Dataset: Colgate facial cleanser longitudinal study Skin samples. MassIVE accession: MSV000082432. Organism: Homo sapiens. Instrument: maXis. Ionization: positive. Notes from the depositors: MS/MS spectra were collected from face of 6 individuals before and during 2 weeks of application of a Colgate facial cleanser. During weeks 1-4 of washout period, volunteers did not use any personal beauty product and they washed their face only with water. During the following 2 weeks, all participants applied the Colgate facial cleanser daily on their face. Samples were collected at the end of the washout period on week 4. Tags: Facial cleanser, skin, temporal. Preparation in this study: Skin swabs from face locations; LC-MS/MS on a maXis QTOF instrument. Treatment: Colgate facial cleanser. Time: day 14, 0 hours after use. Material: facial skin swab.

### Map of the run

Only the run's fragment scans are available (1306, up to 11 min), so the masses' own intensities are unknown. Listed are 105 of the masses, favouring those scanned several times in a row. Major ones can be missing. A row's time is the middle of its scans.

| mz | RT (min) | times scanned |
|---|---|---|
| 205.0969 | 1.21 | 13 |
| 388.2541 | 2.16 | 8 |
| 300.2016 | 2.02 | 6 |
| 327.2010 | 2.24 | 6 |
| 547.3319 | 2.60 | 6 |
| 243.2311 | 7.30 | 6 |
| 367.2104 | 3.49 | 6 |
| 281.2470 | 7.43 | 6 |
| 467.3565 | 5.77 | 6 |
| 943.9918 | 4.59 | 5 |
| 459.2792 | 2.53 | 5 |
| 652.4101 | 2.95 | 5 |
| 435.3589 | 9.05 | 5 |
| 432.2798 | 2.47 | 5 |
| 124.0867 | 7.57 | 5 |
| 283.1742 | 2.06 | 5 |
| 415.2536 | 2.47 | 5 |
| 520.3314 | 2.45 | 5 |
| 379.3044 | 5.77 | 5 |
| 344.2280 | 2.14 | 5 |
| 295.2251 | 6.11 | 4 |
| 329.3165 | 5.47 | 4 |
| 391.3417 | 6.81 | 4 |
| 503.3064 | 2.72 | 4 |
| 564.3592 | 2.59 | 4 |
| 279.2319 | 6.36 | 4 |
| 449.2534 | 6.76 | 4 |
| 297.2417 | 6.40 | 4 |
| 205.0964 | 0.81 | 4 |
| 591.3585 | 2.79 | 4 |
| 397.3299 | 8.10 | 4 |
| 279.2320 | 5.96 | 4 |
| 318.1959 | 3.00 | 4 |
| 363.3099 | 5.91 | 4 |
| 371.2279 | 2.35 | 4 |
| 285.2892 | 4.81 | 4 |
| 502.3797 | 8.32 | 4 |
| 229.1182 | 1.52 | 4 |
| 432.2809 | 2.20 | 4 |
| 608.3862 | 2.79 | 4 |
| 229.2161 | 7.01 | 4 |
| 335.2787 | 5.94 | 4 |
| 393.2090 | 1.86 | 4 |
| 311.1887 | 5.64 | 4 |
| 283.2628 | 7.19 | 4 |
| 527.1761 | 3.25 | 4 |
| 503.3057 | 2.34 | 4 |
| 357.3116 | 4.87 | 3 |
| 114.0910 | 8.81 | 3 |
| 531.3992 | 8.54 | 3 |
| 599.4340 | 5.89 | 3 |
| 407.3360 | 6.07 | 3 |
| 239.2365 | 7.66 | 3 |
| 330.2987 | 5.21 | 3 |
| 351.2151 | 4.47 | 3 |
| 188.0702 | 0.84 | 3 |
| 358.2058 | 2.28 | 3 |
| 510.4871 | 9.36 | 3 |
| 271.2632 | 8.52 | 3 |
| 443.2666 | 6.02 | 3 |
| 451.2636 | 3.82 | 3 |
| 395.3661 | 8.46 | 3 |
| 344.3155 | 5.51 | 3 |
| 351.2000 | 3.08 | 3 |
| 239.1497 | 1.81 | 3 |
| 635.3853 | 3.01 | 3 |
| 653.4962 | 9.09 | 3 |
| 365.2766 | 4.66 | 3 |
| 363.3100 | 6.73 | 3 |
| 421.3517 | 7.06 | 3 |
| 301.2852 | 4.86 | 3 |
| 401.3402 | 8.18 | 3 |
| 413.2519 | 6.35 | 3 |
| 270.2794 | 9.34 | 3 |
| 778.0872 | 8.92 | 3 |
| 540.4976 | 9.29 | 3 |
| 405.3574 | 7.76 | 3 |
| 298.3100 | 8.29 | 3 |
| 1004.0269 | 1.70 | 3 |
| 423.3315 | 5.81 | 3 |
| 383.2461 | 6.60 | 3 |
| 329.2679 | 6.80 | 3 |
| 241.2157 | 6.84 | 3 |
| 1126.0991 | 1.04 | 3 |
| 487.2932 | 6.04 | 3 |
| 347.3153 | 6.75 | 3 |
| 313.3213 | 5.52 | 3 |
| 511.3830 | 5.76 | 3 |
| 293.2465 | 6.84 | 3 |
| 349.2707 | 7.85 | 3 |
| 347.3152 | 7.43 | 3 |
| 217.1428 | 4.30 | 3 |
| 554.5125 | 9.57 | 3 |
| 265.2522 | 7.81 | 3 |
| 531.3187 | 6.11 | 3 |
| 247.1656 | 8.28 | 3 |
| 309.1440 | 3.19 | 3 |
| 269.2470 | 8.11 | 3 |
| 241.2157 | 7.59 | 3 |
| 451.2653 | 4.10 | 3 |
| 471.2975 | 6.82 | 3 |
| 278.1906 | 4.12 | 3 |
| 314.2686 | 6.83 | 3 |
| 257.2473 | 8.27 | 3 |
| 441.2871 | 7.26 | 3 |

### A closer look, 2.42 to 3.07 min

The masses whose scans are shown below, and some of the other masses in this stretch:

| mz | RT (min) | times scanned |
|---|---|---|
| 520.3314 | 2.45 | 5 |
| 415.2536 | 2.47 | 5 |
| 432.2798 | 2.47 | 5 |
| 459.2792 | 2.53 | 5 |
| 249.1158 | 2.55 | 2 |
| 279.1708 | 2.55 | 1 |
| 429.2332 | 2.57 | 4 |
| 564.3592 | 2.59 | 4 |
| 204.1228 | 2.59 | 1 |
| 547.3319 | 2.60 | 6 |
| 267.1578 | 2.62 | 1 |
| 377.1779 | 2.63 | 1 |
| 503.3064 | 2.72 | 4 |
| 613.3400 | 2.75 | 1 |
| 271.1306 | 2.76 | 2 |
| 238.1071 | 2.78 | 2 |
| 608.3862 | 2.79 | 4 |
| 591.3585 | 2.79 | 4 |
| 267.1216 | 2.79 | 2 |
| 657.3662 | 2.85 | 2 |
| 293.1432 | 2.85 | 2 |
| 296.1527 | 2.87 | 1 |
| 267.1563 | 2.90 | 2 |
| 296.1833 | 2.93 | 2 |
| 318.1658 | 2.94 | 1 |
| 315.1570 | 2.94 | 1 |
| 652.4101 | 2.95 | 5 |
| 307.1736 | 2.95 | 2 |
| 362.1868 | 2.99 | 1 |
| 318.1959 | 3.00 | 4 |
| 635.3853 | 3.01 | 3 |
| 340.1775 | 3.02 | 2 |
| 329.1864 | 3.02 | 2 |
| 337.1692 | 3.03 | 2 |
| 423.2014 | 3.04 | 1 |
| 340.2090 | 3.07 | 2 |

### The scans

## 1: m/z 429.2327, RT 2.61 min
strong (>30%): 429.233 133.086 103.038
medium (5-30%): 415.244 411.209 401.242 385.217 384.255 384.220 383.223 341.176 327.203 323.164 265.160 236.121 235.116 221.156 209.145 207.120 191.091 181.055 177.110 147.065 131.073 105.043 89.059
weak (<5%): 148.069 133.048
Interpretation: Ion formula C18H37O11+; adduct and structure open. Estimated probability 0.98.

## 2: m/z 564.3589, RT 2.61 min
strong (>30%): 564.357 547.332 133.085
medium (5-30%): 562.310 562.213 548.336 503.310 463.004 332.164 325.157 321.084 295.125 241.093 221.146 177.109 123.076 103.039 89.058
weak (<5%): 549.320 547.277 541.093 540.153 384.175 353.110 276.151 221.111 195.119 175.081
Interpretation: Losses from the precursor: NH3 to 547.332. Likely dodecaethylene glycol, OCCOCCOCCOCCOCCOCCOCCOCCOCCOCCOCCOCCO (C24H50O13, [M+NH4]+). Estimated probability 0.83.
Ranked candidates for C24H50O13 [M+NH4]+: dodecaethylene glycol, OCCOCCOCCOCCOCCOCCOCCOCCOCCOCCOCCOCCO 0.83; other 0.17

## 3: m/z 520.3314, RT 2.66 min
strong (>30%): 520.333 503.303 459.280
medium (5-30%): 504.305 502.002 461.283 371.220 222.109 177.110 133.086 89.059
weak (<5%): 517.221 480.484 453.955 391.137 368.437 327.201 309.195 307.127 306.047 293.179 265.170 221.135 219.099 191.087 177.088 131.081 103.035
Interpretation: Fragments: 503.303 C22H47O12+, 459.280 C20H43O11+, 133.086 C6H13O3+, 89.059 C4H9O2+. C22H46O12, seen as [M+NH4]+; assigned to undecaethylene glycol, OCCOCCOCCOCCOCCOCCOCCOCCOCCOCCOCCO. Estimated probability 0.91. Class: Organooxygen compounds.
Ranked candidates for C22H46O12 [M+NH4]+: undecaethylene glycol, OCCOCCOCCOCCOCCOCCOCCOCCOCCOCCOCCO 0.91; other 0.09

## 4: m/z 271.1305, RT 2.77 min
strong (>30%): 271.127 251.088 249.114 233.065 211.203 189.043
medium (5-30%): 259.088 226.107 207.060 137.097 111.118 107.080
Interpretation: Small ions: 137.097 C9H13O+, 111.118 C8H15+, 107.080 C3H11N2O2+. No formula scored well. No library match.

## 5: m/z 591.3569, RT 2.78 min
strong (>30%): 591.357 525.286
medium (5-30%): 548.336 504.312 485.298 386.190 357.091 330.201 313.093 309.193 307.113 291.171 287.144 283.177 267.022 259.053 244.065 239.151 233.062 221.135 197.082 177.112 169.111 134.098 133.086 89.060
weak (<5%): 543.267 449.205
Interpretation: Tentative composition C26H55O14+.

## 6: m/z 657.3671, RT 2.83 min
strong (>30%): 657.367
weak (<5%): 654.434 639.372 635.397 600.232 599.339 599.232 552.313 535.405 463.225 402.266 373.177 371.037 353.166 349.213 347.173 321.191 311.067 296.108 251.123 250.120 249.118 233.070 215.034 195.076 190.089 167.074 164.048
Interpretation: Tentative composition C28H58NaO15+. This ion alone may not settle the call.

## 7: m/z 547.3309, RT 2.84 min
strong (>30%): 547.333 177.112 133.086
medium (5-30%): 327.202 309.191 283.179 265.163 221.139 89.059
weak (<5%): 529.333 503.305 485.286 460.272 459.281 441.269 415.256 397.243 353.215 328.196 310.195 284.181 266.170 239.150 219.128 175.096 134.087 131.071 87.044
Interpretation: This mass peaks at the same time as that of scan 2, and the two masses fit one molecule, C24H50O13, as [M+NH4]+ there and [M+H]+ here. That would make the ion C24H51O13+.

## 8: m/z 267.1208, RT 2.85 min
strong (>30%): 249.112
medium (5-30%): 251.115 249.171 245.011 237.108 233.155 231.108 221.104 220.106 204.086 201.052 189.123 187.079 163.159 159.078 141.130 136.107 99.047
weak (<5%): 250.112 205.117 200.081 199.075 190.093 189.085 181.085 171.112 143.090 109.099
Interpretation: Tentative composition C14H19O5+. This scan alone may not settle the call. Estimated probability 0.76.

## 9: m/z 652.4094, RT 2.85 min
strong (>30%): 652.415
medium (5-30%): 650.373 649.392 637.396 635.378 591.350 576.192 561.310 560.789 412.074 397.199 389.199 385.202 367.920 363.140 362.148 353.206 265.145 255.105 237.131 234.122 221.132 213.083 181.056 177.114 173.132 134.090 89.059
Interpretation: Tentative composition C28H62NO15+. This scan alone may not settle the call.

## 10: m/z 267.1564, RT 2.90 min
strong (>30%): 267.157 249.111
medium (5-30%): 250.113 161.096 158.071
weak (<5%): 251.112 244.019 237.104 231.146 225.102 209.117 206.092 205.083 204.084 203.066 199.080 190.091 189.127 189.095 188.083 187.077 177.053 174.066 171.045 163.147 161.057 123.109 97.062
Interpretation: Tentative composition C15H23O4+. This scan alone may not settle the call. Some main peaks are unassigned, so the spectrum may be mixed.

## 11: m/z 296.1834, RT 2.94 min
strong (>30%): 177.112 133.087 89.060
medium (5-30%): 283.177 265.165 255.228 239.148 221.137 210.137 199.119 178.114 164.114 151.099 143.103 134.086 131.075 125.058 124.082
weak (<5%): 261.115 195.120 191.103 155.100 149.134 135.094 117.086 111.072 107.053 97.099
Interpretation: Tentative composition C16H26NO4+. This scan alone may not settle the call. Estimated probability 0.73.

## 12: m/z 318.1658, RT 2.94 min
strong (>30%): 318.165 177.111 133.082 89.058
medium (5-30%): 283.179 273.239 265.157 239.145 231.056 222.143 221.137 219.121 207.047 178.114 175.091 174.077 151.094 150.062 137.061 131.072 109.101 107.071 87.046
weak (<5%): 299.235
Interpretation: Tentative composition C16H25NNaO4+. This ion alone may not settle the call.

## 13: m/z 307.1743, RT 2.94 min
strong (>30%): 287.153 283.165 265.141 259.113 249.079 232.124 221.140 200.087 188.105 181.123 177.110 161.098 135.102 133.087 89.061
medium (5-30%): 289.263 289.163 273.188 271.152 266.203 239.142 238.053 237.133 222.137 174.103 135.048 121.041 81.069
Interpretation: Losses from the precursor: H2O to 289.163, H2S to 273.188. No formula scored well. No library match.

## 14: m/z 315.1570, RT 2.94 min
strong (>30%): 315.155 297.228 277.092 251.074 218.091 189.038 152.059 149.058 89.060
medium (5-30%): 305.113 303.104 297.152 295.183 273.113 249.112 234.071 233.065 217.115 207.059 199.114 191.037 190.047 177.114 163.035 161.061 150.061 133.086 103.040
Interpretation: Small ions: 89.060 C4H9O2+. No formula scored well. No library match.

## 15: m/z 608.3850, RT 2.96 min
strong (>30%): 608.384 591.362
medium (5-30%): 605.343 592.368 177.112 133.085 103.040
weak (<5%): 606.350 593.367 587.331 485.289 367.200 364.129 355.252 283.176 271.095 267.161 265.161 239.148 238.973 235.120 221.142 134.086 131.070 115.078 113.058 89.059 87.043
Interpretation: C26H54O14, seen as [M+NH4]+; assigned to HO-PEG13-OH, OCCOCCOCCOCCOCCOCCOCCOCCOCCOCCOCCOCCOCCO. Estimated probability 1.00. Class: Organooxygen compounds.
Ranked candidates for C26H54O14 [M+NH4]+: HO-PEG13-OH, OCCOCCOCCOCCOCCOCCOCCOCCOCCOCCOCCOCCOCCO 1.00; other 0.00

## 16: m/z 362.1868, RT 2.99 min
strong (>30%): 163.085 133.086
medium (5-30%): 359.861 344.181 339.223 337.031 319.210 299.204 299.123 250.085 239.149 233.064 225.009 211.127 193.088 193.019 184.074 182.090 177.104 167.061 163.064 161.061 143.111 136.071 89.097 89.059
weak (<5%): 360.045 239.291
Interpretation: Small ions: 89.097 C5H13O+, 89.059 C4H9O2+. No formula scored well. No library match.

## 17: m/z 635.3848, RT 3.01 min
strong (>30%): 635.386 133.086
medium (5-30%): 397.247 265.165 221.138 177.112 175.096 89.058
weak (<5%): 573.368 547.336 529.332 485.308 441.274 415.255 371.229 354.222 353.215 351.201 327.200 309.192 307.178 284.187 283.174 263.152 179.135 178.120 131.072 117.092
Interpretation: Fragments: 265.165 C12H25O6+, 221.138 C10H21O5+, 177.112 C8H17O4+, 133.086 C6H13O3+. [M+H]+ of C28H58O15; best candidate, uncertain: HO-PEG14-OH, OCCOCCOCCOCCOCCOCCOCCOCCOCCOCCOCCOCCOCCOCCO. Estimated probability 0.64. Class: Organooxygen compounds.
Ranked candidates for C28H58O15 [M+H]+: HO-PEG14-OH, OCCOCCOCCOCCOCCOCCOCCOCCOCCOCCOCCOCCOCCOCCO 0.64; other 0.36

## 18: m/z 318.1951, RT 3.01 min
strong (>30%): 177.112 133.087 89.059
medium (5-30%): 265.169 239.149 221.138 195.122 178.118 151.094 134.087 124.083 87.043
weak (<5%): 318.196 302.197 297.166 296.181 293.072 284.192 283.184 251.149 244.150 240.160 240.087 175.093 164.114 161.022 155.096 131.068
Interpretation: Small ions: 89.059 C4H9O2+, 87.043 C4H7O2+. No formula scored well. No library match.

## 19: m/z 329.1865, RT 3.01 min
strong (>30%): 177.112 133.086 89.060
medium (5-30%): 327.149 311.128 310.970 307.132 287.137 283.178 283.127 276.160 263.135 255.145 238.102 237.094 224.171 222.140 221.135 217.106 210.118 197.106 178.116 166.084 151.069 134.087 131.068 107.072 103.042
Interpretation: Tentative composition C19H25N2O3+. This scan alone may not settle the call. Estimated probability 0.73.

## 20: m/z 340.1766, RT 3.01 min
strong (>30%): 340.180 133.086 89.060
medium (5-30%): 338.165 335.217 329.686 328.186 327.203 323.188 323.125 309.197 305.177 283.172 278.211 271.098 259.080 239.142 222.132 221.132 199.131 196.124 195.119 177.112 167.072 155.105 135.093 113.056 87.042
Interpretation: Tentative composition C14H30NO6S+. This scan alone may not settle the call. Estimated probability 0.76.

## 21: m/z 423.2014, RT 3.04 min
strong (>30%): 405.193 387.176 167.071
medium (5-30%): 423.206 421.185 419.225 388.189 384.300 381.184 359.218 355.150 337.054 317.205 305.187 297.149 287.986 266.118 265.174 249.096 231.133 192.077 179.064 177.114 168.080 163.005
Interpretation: Losses from the precursor: H2O to 405.193. Likely formula C22H30O8 ([M+H]+, ion C22H31O8+).

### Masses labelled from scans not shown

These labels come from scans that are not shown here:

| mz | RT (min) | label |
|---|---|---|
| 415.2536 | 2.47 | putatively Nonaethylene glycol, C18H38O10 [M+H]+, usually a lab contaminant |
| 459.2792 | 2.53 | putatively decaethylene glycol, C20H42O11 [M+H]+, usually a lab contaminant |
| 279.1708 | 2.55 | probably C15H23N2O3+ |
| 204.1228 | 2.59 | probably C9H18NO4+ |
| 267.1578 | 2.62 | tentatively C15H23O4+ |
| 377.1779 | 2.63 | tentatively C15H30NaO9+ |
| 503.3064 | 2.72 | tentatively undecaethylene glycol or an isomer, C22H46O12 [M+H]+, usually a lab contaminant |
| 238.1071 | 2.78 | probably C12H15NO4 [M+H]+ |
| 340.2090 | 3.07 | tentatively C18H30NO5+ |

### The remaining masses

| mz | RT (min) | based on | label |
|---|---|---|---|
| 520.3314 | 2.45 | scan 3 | undecaethylene glycol, C22H46O12 [M+NH4]+, usually a lab contaminant |
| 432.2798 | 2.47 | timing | probably [M+NH4]+ of the molecule that gives 415.2536 (putatively Nonaethylene glycol), usually a lab contaminant |
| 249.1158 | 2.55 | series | likely a PEG-type polymer or detergent, one of a series 44.026 Da apart in neutral mass |
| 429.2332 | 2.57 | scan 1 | C18H37O11+ |
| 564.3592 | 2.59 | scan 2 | likely dodecaethylene glycol, C24H50O13 [M+NH4]+, usually a lab contaminant |
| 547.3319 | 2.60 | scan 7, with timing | probably [M+H]+ of the molecule that gives 564.3592 (likely dodecaethylene glycol), usually a lab contaminant |
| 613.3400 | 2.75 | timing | probably [M+Na]+ of the molecule that gives 608.3862 (HO-PEG13-OH), usually a lab contaminant |
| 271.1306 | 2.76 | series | likely a PEG-type polymer or detergent, one of a series 44.026 Da apart in neutral mass |
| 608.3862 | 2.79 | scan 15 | HO-PEG13-OH, C26H54O14 [M+NH4]+, usually a lab contaminant |
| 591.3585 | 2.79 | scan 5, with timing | probably [M+H]+ of the molecule that gives 608.3862 (HO-PEG13-OH), usually a lab contaminant |
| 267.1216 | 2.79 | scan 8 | tentatively C14H19O5+ |
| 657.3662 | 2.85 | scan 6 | tentatively C28H58NaO15+ |
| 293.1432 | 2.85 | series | likely a PEG-type polymer or detergent, one of a series 44.026 Da apart in neutral mass |
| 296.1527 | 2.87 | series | likely a PEG-type polymer or detergent, one of a series 44.026 Da apart in neutral mass |
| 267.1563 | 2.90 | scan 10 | tentatively C15H23O4+ (the spectrum may be mixed) |
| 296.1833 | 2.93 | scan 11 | tentatively C16H26NO4+ |
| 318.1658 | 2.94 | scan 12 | tentatively C16H25NNaO4+, in a PEG-type series, so probably a contaminant |
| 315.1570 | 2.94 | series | likely a PEG-type polymer or detergent, one of a series 44.026 Da apart in neutral mass |
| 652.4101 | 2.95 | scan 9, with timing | probably [M+NH4]+ of the molecule that gives 635.3853 (tentatively HO-PEG14-OH), usually a lab contaminant |
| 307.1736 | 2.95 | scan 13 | not assigned |
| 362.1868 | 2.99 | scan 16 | not assigned |
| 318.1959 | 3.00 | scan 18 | not assigned |
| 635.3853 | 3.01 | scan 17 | tentatively HO-PEG14-OH, C28H58O15 [M+H]+, usually a lab contaminant |
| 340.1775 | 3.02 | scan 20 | tentatively C14H30NO6S+, in a PEG-type series, so probably a contaminant |
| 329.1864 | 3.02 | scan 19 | tentatively C19H25N2O3+ |
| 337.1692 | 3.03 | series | likely a PEG-type polymer or detergent, one of a series 44.026 Da apart in neutral mass |
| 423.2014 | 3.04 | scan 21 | probably C22H30O8 [M+H]+ |

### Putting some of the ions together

- At 2.47 min, 2 masses probably come from one molecule, putatively Nonaethylene glycol (C18H38O10), usually a lab contaminant: 415.2536 [M+H]+ and 432.2798 [M+NH4]+.
- At 2.59 min, 2 masses probably come from one molecule, likely dodecaethylene glycol (C24H50O13), usually a lab contaminant: 564.3592 [M+NH4]+ and 547.3319 [M+H]+.
- At 2.79 min, 3 masses probably come from one molecule, HO-PEG13-OH (C26H54O14), usually a lab contaminant: 608.3862 [M+NH4]+, 591.3585 [M+H]+ and 613.3400 [M+Na]+.
- At 3.01 min, 2 masses probably come from one molecule, tentatively HO-PEG14-OH (C28H58O15), usually a lab contaminant: 635.3853 [M+H]+ and 652.4101 [M+NH4]+.